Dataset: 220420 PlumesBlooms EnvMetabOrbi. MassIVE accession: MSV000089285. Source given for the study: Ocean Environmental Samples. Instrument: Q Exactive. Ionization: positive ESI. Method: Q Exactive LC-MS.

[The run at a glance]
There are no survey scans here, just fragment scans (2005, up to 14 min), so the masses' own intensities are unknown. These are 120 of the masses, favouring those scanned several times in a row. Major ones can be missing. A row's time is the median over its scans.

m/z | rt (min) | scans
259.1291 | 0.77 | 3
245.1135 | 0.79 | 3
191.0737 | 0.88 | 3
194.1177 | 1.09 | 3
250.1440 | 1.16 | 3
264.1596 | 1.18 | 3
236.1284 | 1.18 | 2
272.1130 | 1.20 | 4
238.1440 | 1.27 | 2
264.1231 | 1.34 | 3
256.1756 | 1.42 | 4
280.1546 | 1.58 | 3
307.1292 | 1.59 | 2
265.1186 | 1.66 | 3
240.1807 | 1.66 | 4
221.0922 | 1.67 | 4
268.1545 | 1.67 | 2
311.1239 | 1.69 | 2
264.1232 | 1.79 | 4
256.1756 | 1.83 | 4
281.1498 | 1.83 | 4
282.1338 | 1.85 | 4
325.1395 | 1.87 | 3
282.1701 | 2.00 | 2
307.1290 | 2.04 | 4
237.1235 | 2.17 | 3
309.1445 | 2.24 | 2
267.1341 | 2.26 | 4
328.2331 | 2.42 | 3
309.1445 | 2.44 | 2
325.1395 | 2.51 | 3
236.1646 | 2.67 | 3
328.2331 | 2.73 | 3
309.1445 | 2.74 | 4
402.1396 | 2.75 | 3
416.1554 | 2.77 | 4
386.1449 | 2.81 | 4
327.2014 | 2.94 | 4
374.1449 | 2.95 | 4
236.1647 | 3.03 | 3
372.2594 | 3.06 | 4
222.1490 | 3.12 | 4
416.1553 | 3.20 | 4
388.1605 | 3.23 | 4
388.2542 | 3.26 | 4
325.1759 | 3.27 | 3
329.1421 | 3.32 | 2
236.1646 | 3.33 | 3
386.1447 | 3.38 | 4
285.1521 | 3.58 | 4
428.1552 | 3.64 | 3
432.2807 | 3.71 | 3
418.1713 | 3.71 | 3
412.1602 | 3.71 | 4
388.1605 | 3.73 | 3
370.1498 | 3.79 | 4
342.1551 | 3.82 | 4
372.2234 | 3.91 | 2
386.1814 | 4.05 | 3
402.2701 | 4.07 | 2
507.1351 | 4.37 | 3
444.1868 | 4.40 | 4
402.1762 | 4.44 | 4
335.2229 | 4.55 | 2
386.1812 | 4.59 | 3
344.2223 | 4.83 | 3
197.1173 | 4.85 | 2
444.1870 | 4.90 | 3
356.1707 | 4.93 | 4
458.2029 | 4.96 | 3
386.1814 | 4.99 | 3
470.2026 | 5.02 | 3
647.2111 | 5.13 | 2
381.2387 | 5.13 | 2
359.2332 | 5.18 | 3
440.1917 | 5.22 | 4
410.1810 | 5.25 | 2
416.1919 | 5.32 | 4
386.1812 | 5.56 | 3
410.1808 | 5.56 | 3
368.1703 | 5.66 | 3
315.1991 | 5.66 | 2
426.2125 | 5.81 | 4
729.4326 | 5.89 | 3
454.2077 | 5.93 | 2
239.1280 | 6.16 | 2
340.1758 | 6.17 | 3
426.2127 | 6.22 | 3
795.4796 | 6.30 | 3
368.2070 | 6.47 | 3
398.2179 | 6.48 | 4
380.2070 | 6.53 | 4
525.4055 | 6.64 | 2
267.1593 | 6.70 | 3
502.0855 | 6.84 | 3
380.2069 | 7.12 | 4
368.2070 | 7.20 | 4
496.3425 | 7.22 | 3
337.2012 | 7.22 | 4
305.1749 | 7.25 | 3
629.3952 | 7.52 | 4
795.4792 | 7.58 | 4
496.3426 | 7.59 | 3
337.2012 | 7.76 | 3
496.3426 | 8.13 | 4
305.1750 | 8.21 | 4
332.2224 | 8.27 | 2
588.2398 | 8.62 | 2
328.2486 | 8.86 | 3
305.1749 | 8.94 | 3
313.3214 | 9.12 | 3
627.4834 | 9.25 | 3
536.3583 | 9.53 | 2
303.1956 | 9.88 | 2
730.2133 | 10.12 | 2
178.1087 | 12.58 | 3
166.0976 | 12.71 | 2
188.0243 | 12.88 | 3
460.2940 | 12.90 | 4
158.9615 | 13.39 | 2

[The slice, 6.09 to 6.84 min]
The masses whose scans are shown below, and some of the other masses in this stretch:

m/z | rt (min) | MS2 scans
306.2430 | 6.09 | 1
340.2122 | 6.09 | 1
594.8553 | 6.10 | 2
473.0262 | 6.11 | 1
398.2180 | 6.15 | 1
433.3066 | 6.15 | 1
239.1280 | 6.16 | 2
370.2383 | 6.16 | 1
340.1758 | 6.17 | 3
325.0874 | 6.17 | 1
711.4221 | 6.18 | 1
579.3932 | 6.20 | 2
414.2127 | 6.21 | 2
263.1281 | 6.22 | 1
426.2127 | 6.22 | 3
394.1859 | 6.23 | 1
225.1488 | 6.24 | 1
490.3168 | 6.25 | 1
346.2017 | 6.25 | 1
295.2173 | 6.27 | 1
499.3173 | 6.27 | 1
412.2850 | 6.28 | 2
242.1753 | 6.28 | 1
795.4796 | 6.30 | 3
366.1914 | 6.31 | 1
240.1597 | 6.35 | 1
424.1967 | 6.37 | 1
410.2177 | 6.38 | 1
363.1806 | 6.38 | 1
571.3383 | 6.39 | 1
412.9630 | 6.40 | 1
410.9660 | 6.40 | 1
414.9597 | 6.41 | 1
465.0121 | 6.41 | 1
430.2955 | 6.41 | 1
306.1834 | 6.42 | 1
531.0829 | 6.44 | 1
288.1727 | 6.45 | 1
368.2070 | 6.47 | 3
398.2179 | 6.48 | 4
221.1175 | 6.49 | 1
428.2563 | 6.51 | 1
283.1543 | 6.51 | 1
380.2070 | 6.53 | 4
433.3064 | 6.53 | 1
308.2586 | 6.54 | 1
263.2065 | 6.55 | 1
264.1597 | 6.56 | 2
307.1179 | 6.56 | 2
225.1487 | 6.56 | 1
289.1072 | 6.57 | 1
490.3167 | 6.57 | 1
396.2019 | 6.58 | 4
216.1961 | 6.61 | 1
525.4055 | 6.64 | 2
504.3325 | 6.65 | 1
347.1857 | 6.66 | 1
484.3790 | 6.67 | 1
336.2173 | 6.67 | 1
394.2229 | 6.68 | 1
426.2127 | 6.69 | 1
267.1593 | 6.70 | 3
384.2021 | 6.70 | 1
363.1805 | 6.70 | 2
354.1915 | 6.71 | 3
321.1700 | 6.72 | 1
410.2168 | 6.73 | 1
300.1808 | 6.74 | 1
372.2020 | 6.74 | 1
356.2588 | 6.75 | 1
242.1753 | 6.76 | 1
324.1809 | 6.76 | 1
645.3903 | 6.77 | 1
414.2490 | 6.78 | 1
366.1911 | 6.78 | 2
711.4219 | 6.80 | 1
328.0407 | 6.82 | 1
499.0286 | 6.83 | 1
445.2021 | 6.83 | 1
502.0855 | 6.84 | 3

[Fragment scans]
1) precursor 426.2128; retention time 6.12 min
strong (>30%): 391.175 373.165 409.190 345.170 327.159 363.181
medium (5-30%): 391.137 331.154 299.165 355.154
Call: Likely formula C21H28O8 ([M+NH4]+, ion C21H32NO8+).
Peak assignments:
  m/z 391.175 C21H27O7+ loss of H2O + NH3
  m/z 373.165 C21H25O6+ loss of 2 H2O + NH3
  m/z 363.181 C20H27O6+ loss of CH5NO2
  m/z 355.154 C21H23O5+
  m/z 345.170 C20H25O5+
  m/z 331.154 C19H23O5+
  m/z 327.159 C20H23O4+
  m/z 299.165 C19H23O3+

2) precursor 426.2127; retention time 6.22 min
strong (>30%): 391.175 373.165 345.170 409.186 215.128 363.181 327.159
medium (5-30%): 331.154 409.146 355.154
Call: Likely formula C21H28O8 ([M+NH4]+, ion C21H32NO8+).
Peak assignments:
  m/z 409.186 C21H29O8+ loss of NH3
  m/z 391.175 C21H27O7+ loss of H2O + NH3
  m/z 373.165 C21H25O6+ loss of 2 H2O + NH3
  m/z 363.181 C20H27O6+ loss of CH5NO2
  m/z 355.154 C21H23O5+
  m/z 345.170 C20H25O5+
  m/z 331.154 C19H23O5+
  m/z 327.159 C20H23O4+
  m/z 215.128 C11H19O4+

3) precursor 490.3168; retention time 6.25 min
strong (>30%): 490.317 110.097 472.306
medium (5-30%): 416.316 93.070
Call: The ion is C28H44NO6+.
Peak assignments:
  m/z 490.317 C28H44NO6+ (precursor)
  m/z 472.306 C28H42NO5+ loss of H2O
  m/z 416.316 C26H42NO3+ loss of C2H2O3
  m/z 110.097 C7H12N+
  m/z 93.070 C7H9+

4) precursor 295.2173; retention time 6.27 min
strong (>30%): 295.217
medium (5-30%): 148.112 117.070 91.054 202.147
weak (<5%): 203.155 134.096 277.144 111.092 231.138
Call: The ion is C20H27N2+. Class: Organonitrogen compounds.
Peak assignments:
  m/z 295.217 C20H27N2+ (precursor)
  m/z 203.155 C13H19N2+ loss of C7H8
  m/z 202.147 C13H18N2+•
  m/z 148.112 C10H14N+ loss of C10H13N
  m/z 134.096 C9H12N+ loss of C11H15N
  m/z 117.070 C9H9+ loss of C11H18N2
  m/z 111.092 C6H11N2+ loss of C14H16
  m/z 91.054 C7H7+

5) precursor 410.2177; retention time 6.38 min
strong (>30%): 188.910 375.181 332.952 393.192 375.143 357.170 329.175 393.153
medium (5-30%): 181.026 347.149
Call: Likely formula C21H28O7 ([M+NH4]+, ion C21H32NO7+).
Peak assignments:
  m/z 393.192 C21H29O7+ loss of NH3
  m/z 375.181 C21H27O6+ loss of H2O + NH3
  m/z 357.170 C21H25O5+ loss of 2 H2O + NH3
  m/z 347.149 C19H23O6+
  m/z 329.175 C20H25O4+

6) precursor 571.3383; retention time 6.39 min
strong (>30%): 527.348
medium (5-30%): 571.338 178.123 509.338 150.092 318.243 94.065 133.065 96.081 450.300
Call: Likely formula C32H46N2O7 ([M+H]+, ion C32H47N2O7+).
Peak assignments:
  m/z 571.338 C32H47N2O7+ (precursor)
  m/z 527.348 C31H47N2O5+ loss of CO2
  m/z 509.338 C31H45N2O4+ loss of CH2O3
  m/z 450.300 C29H40NO3+ loss of C3H7NO4
  m/z 318.243 C20H32NO2+
  m/z 178.123 C11H16NO+
  m/z 150.092 C9H12NO+
  m/z 133.065 C9H9O+
  m/z 96.081 C6H10N+
  m/z 94.065 C6H8N+

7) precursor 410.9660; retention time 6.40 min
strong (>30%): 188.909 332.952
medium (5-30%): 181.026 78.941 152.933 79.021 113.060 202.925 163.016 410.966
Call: Reads as inorganic or metal-containing ion.

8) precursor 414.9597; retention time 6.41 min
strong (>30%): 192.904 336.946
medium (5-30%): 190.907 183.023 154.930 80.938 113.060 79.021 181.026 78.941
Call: Reads as inorganic or metal-containing ion.

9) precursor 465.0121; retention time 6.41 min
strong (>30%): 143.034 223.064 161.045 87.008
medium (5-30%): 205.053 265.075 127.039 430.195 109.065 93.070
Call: Small ions: 161.045 C6H9O5+, 143.034 C6H7O4+, 127.039 C6H7O3+, 109.065 C7H9O+, 93.070 C7H9+, 87.008 C3H3O3+.

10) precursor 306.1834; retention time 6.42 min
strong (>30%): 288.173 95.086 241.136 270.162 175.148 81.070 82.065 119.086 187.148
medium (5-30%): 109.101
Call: Tentative formulas, best first: C15H29ClNO3+, score 0.12. Precursor loses H2O to 288.173, 2 H2O to 270.162. Small ions: 119.086 C9H11+, 109.101 C8H13+, 95.086 C7H11+, 82.065 C5H8N+, 81.070 C6H9+.

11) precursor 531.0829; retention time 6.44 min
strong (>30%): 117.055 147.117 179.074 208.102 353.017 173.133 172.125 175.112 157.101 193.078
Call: Small ions: 173.133 C13H17+, 157.101 C12H13+, 147.117 C11H15+, 117.055 C5H9O3+.

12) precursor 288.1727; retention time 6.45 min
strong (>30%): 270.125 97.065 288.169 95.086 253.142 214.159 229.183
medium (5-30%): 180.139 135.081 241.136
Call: Small ions: 135.081 C9H11O+, 97.065 C6H9O+, 95.086 C7H11+.

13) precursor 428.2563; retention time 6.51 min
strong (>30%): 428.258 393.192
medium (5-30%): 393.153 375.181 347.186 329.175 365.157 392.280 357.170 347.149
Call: Precursor loses HCl to 392.280.

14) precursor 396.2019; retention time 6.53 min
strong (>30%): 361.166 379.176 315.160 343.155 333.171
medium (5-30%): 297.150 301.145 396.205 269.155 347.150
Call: Likely formula C20H26O7 ([M+NH4]+, ion C20H30NO7+).
Peak assignments:
  m/z 396.205 C20H30NO7+ (precursor)
  m/z 379.176 C20H27O7+ loss of NH3
  m/z 361.166 C20H25O6+ loss of H2O + NH3
  m/z 347.150 C19H23O6+
  m/z 343.155 C20H23O5+ loss of 2 H2O + NH3
  m/z 315.160 C19H23O4+
  m/z 301.145 C18H21O4+
  m/z 297.150 C19H21O3+
  m/z 269.155 C18H21O2+

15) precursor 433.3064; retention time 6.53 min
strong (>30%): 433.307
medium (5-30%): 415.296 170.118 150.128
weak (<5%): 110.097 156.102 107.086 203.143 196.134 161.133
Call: The ion is C25H41N2O4+.
Peak assignments:
  m/z 433.307 C25H41N2O4+ (precursor)
  m/z 415.296 C25H39N2O3+ loss of H2O
  m/z 203.143 C14H19O+
  m/z 196.134 C11H18NO2+
  m/z 170.118 C9H16NO2+
  m/z 161.133 C12H17+
  m/z 156.102 C8H14NO2+
  m/z 150.128 C10H16N+
  m/z 110.097 C7H12N+
  m/z 107.086 C8H11+

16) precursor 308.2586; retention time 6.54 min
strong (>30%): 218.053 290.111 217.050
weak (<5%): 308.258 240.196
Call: The ion is C19H34NO2+. This scan alone may not settle the call. Some main peaks are unassigned, so the spectrum may be mixed.

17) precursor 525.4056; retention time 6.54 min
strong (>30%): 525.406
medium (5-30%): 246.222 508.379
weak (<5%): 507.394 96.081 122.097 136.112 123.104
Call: The ion is C33H53N2O3+.
Peak assignments:
  m/z 525.406 C33H53N2O3+ (precursor)
  m/z 508.379 C33H50NO3+ loss of NH3
  m/z 507.394 C33H51N2O2+ loss of H2O
  m/z 246.222 C17H28N+
  m/z 136.112 C9H14N+
  m/z 122.097 C8H12N+
  m/z 96.081 C6H10N+

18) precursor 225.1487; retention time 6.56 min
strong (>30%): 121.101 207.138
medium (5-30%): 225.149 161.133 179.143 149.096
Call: Likely formula C13H20O3 ([M+H]+, ion C13H21O3+).
Peak assignments:
  m/z 225.149 C13H21O3+ (precursor)
  m/z 207.138 C13H19O2+ loss of H2O
  m/z 179.143 C12H19O+ loss of CH2O2
  m/z 161.133 C12H17+ loss of CH2O2 + H2O
  m/z 149.096 C10H13O+ loss of C3H8O2
  m/z 121.101 C9H13+ loss of C4H8O3

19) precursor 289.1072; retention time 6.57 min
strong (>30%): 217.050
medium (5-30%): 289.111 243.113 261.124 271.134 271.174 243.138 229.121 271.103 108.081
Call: Ion formula probably C16H17O5+. This ion alone may not settle the call.
Peak assignments:
  m/z 289.111 C16H17O5+ (precursor)
  m/z 217.050 C12H9O4+ loss of C4H8O

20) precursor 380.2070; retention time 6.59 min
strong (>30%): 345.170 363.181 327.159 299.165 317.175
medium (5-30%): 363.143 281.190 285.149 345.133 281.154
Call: Likely formula C20H26O6 ([M+NH4]+, ion C20H30NO6+).
Peak assignments:
  m/z 363.181 C20H27O6+ loss of NH3
  m/z 345.170 C20H25O5+ loss of H2O + NH3
  m/z 327.159 C20H23O4+ loss of 2 H2O + NH3
  m/z 317.175 C19H25O4+ loss of CH5NO2
  m/z 299.165 C19H23O3+
  m/z 285.149 C18H21O3+
  m/z 281.154 C19H21O2+

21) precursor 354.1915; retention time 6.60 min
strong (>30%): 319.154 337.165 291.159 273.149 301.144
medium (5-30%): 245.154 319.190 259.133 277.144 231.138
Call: Likely formula C18H24O6 ([M+NH4]+, ion C18H28NO6+).
Peak assignments:
  m/z 337.165 C18H25O6+ loss of NH3
  m/z 319.154 C18H23O5+ loss of H2O + NH3
  m/z 301.144 C18H21O4+ loss of 2 H2O + NH3
  m/z 291.159 C17H23O4+ loss of CH5NO2
  m/z 277.144 C16H21O4+ loss of C2H7NO2
  m/z 273.149 C17H21O3+
  m/z 259.133 C16H19O3+
  m/z 245.154 C16H21O2+ loss of C2H7NO4
  m/z 231.138 C15H19O2+ loss of C3H9NO4

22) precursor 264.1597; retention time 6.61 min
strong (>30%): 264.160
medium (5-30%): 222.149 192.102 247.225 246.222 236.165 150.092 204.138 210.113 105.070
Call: Likely formula C15H21NO3 ([M+H]+, ion C15H22NO3+).
Peak assignments:
  m/z 264.160 C15H22NO3+ (precursor)
  m/z 236.165 C14H22NO2+ loss of CO
  m/z 222.149 C13H20NO2+ loss of C2H2O
  m/z 210.113 C11H16NO3+ loss of C4H6
  m/z 204.138 C13H18NO+ loss of C2H4O2
  m/z 192.102 C11H14NO2+ loss of C4H8O
  m/z 150.092 C9H12NO+ loss of C6H10O2
  m/z 105.070 C8H9+ loss of C7H13NO3

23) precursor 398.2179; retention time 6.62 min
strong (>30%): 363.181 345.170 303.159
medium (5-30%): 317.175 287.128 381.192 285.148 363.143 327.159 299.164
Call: Likely formula C20H28O7 ([M+NH4]+, ion C20H32NO7+).
Peak assignments:
  m/z 381.192 C20H29O7+ loss of NH3
  m/z 363.181 C20H27O6+ loss of H2O + NH3
  m/z 345.170 C20H25O5+ loss of 2 H2O + NH3
  m/z 327.159 C20H23O4+
  m/z 317.175 C19H25O4+
  m/z 303.159 C18H23O4+
  m/z 299.164 C19H23O3+
  m/z 287.128 C17H19O4+
  m/z 285.148 C18H21O3+

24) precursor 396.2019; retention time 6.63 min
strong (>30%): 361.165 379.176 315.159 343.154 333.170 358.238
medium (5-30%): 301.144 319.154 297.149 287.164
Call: Likely formula C20H26O7 ([M+NH4]+, ion C20H30NO7+).
Peak assignments:
  m/z 379.176 C20H27O7+ loss of NH3
  m/z 361.165 C20H25O6+ loss of H2O + NH3
  m/z 343.154 C20H23O5+ loss of 2 H2O + NH3
  m/z 333.170 C19H25O5+ loss of CH5NO2
  m/z 319.154 C18H23O5+ loss of C2H7NO2
  m/z 315.159 C19H23O4+
  m/z 301.144 C18H21O4+
  m/z 297.149 C19H21O3+
  m/z 287.164 C18H23O3+ loss of C2H7NO4

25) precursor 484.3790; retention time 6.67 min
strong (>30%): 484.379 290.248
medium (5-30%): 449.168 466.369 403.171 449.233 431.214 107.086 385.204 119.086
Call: Ion formula probably C31H50NO3+.
Peak assignments:
  m/z 484.379 C31H50NO3+ (precursor)
  m/z 466.369 C31H48NO2+ loss of H2O
  m/z 290.248 C19H32NO+ loss of C12H18O2
  m/z 119.086 C9H11+
  m/z 107.086 C8H11+

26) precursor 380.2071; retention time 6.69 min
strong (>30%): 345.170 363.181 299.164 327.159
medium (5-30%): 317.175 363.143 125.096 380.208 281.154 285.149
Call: Likely formula C20H26O6 ([M+NH4]+, ion C20H30NO6+).
Peak assignments:
  m/z 380.208 C20H30NO6+ (precursor)
  m/z 363.181 C20H27O6+ loss of NH3
  m/z 345.170 C20H25O5+ loss of H2O + NH3
  m/z 327.159 C20H23O4+ loss of 2 H2O + NH3
  m/z 317.175 C19H25O4+ loss of CH5NO2
  m/z 299.164 C19H23O3+
  m/z 285.149 C18H21O3+
  m/z 281.154 C19H21O2+
  m/z 125.096 C8H13O+

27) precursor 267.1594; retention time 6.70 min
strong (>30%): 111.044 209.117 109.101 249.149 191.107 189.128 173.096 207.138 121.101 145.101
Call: Likely formula C15H22O4 ([M+H]+, ion C15H23O4+).
Peak assignments:
  m/z 249.149 C15H21O3+ loss of H2O
  m/z 209.117 C12H17O3+ loss of C3H6O
  m/z 207.138 C13H19O2+ loss of C2H4O2
  m/z 191.107 C12H15O2+ loss of C3H8O2
  m/z 189.128 C13H17O+ loss of C2H6O3
  m/z 173.096 C12H13O+
  m/z 145.101 C11H13+ loss of C4H10O4
  m/z 121.101 C9H13+ loss of C6H10O4
  m/z 111.044 C6H7O2+ loss of C9H16O2
  m/z 109.101 C8H13+ loss of C7H10O4

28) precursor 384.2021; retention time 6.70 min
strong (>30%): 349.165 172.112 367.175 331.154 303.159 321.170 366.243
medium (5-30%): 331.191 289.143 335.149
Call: The ion is C19H30NO7+.
Peak assignments:
  m/z 367.175 C19H27O7+ loss of NH3
  m/z 349.165 C19H25O6+ loss of H2O + NH3
  m/z 335.149 C18H23O6+
  m/z 331.154 C19H23O5+ loss of 2 H2O + NH3
  m/z 321.170 C18H25O5+ loss of CH5NO2
  m/z 303.159 C18H23O4+
  m/z 289.143 C17H21O4+
  m/z 172.112 C12H14N+

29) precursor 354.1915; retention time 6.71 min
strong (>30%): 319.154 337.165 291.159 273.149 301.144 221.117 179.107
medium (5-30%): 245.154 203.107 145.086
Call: The ion is C18H28NO6+.
Peak assignments:
  m/z 337.165 C18H25O6+ loss of NH3
  m/z 319.154 C18H23O5+ loss of H2O + NH3
  m/z 301.144 C18H21O4+ loss of 2 H2O + NH3
  m/z 291.159 C17H23O4+ loss of CH5NO2
  m/z 273.149 C17H21O3+
  m/z 245.154 C16H21O2+ loss of C2H7NO4
  m/z 221.117 C13H17O3+ loss of C5H11NO3
  m/z 203.107 C13H15O2+ loss of C5H13NO4
  m/z 179.107 C11H15O2+ loss of C7H13NO4
  m/z 145.086 C7H13O3+

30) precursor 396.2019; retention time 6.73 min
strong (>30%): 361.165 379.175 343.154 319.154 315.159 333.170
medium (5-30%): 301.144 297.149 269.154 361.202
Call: Likely formula C20H26O7 ([M+NH4]+, ion C20H30NO7+).
Peak assignments:
  m/z 379.175 C20H27O7+ loss of NH3
  m/z 361.165 C20H25O6+ loss of H2O + NH3
  m/z 343.154 C20H23O5+ loss of 2 H2O + NH3
  m/z 333.170 C19H25O5+ loss of CH5NO2
  m/z 319.154 C18H23O5+ loss of C2H7NO2
  m/z 315.159 C19H23O4+
  m/z 301.144 C18H21O4+
  m/z 297.149 C19H21O3+
  m/z 269.154 C18H21O2+

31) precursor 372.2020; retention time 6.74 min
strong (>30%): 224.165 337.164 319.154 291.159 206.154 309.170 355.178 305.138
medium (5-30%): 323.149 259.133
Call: The ion is C18H30NO7+.
Peak assignments:
  m/z 337.164 C18H25O6+ loss of H2O + NH3
  m/z 323.149 C17H23O6+
  m/z 319.154 C18H23O5+ loss of 2 H2O + NH3
  m/z 309.170 C17H25O5+ loss of CH5NO2
  m/z 305.138 C17H21O5+
  m/z 291.159 C17H23O4+
  m/z 259.133 C16H19O3+
  m/z 224.165 C13H22NO2+ loss of C5H8O5
  m/z 206.154 C13H20NO+ loss of C5H10O6

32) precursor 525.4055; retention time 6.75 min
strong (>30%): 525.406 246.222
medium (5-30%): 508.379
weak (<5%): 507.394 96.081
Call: The ion is C33H53N2O3+.
Peak assignments:
  m/z 525.406 C33H53N2O3+ (precursor)
  m/z 508.379 C33H50NO3+ loss of NH3
  m/z 507.394 C33H51N2O2+ loss of H2O
  m/z 246.222 C17H28N+
  m/z 96.081 C6H10N+

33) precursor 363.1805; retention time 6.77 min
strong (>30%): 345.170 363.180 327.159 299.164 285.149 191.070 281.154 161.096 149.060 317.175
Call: The ion is C20H27O6+.
Peak assignments:
  m/z 363.180 C20H27O6+ (precursor)
  m/z 345.170 C20H25O5+ loss of H2O
  m/z 327.159 C20H23O4+ loss of 2 H2O
  m/z 317.175 C19H25O4+ loss of CH2O2
  m/z 299.164 C19H23O3+ loss of CH2O2 + H2O
  m/z 285.149 C18H21O3+ loss of C2H6O3
  m/z 281.154 C19H21O2+
  m/z 191.070 C11H11O3+ loss of C9H16O3
  m/z 161.096 C11H13O+
  m/z 149.060 C9H9O2+

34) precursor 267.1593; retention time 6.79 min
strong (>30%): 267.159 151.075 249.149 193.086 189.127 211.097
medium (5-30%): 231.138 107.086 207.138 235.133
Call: Likely formula C15H22O4 ([M+H]+, ion C15H23O4+).
Peak assignments:
  m/z 267.159 C15H23O4+ (precursor)
  m/z 249.149 C15H21O3+ loss of H2O
  m/z 235.133 C14H19O3+ loss of CH4O
  m/z 231.138 C15H19O2+ loss of 2 H2O
  m/z 211.097 C11H15O4+ loss of C4H8
  m/z 207.138 C13H19O2+ loss of C2H4O2
  m/z 193.086 C11H13O3+ loss of C4H10O
  m/z 189.127 C13H17O+ loss of C2H6O3
  m/z 151.075 C9H11O2+ loss of C6H12O2
  m/z 107.086 C8H11+ loss of C7H12O4

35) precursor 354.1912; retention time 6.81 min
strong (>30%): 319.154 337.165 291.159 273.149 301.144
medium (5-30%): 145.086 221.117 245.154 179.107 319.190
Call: The ion is C18H28NO6+.
Peak assignments:
  m/z 337.165 C18H25O6+ loss of NH3
  m/z 319.154 C18H23O5+ loss of H2O + NH3
  m/z 301.144 C18H21O4+ loss of 2 H2O + NH3
  m/z 291.159 C17H23O4+ loss of CH5NO2
  m/z 273.149 C17H21O3+
  m/z 245.154 C16H21O2+ loss of C2H7NO4
  m/z 221.117 C13H17O3+ loss of C5H11NO3
  m/z 179.107 C11H15O2+ loss of C7H13NO4
  m/z 145.086 C7H13O3+

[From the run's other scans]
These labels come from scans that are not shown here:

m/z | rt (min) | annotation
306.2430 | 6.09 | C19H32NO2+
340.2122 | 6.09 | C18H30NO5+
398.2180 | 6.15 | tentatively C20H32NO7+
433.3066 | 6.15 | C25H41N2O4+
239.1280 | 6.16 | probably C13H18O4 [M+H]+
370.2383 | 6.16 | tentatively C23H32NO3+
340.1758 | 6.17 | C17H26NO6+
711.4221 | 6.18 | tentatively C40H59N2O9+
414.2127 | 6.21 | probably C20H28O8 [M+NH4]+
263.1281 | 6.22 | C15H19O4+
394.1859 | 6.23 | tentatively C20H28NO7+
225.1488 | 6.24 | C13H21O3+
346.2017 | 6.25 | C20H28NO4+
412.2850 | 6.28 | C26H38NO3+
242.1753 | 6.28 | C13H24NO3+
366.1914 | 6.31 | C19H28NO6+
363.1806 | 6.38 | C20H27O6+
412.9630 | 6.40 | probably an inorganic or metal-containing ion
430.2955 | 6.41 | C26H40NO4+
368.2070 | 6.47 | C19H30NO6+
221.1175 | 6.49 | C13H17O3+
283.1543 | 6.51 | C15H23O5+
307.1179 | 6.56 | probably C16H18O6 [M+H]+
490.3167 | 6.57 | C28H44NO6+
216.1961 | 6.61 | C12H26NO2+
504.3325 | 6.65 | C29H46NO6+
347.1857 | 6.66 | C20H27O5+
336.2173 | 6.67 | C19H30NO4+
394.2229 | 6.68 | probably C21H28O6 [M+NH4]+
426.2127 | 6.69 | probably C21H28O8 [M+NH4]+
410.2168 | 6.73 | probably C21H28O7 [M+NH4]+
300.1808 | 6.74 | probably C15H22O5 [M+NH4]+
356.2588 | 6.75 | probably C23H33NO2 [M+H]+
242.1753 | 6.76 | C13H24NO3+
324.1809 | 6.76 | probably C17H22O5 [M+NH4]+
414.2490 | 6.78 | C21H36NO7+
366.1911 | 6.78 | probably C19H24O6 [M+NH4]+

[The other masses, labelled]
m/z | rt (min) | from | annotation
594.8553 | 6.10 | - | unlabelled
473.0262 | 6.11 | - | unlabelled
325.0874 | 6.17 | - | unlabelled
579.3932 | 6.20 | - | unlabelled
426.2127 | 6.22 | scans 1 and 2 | probably C21H28O8 [M+NH4]+
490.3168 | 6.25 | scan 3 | C28H44NO6+
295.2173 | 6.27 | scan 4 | C20H27N2+
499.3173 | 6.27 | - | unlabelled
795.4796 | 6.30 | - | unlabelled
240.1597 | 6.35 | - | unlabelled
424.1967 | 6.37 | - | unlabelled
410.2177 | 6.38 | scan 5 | probably C21H28O7 [M+NH4]+
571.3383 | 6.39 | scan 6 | probably C32H46N2O7 [M+H]+
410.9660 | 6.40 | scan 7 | probably an inorganic or metal-containing ion
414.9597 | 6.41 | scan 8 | probably an inorganic or metal-containing ion
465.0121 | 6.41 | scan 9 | unlabelled
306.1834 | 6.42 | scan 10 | unlabelled
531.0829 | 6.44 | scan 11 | unlabelled
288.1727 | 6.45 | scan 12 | unlabelled
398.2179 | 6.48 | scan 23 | probably C20H28O7 [M+NH4]+
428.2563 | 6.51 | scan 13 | unlabelled
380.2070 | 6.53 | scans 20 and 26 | probably C20H26O6 [M+NH4]+
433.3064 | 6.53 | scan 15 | C25H41N2O4+
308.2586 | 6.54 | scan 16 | probably C19H34NO2+ (the spectrum may be mixed)
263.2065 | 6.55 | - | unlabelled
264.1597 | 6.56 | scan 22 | probably C15H21NO3 [M+H]+
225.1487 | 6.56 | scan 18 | probably C13H20O3 [M+H]+
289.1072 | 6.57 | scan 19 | tentatively C16H17O5+
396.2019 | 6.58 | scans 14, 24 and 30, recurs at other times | probably C20H26O7 [M+NH4]+ (perhaps background, or a peak's tail)
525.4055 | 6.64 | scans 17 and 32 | C33H53N2O3+
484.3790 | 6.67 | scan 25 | tentatively C31H50NO3+
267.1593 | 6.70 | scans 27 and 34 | probably C15H22O4 [M+H]+
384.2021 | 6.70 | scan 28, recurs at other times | C19H30NO7+ (perhaps background, or a peak's tail)
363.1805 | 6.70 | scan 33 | C20H27O6+
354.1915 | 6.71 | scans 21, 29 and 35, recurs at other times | probably C18H24O6 [M+NH4]+ (perhaps background, or a peak's tail)
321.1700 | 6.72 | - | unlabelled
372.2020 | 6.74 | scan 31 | C18H30NO7+
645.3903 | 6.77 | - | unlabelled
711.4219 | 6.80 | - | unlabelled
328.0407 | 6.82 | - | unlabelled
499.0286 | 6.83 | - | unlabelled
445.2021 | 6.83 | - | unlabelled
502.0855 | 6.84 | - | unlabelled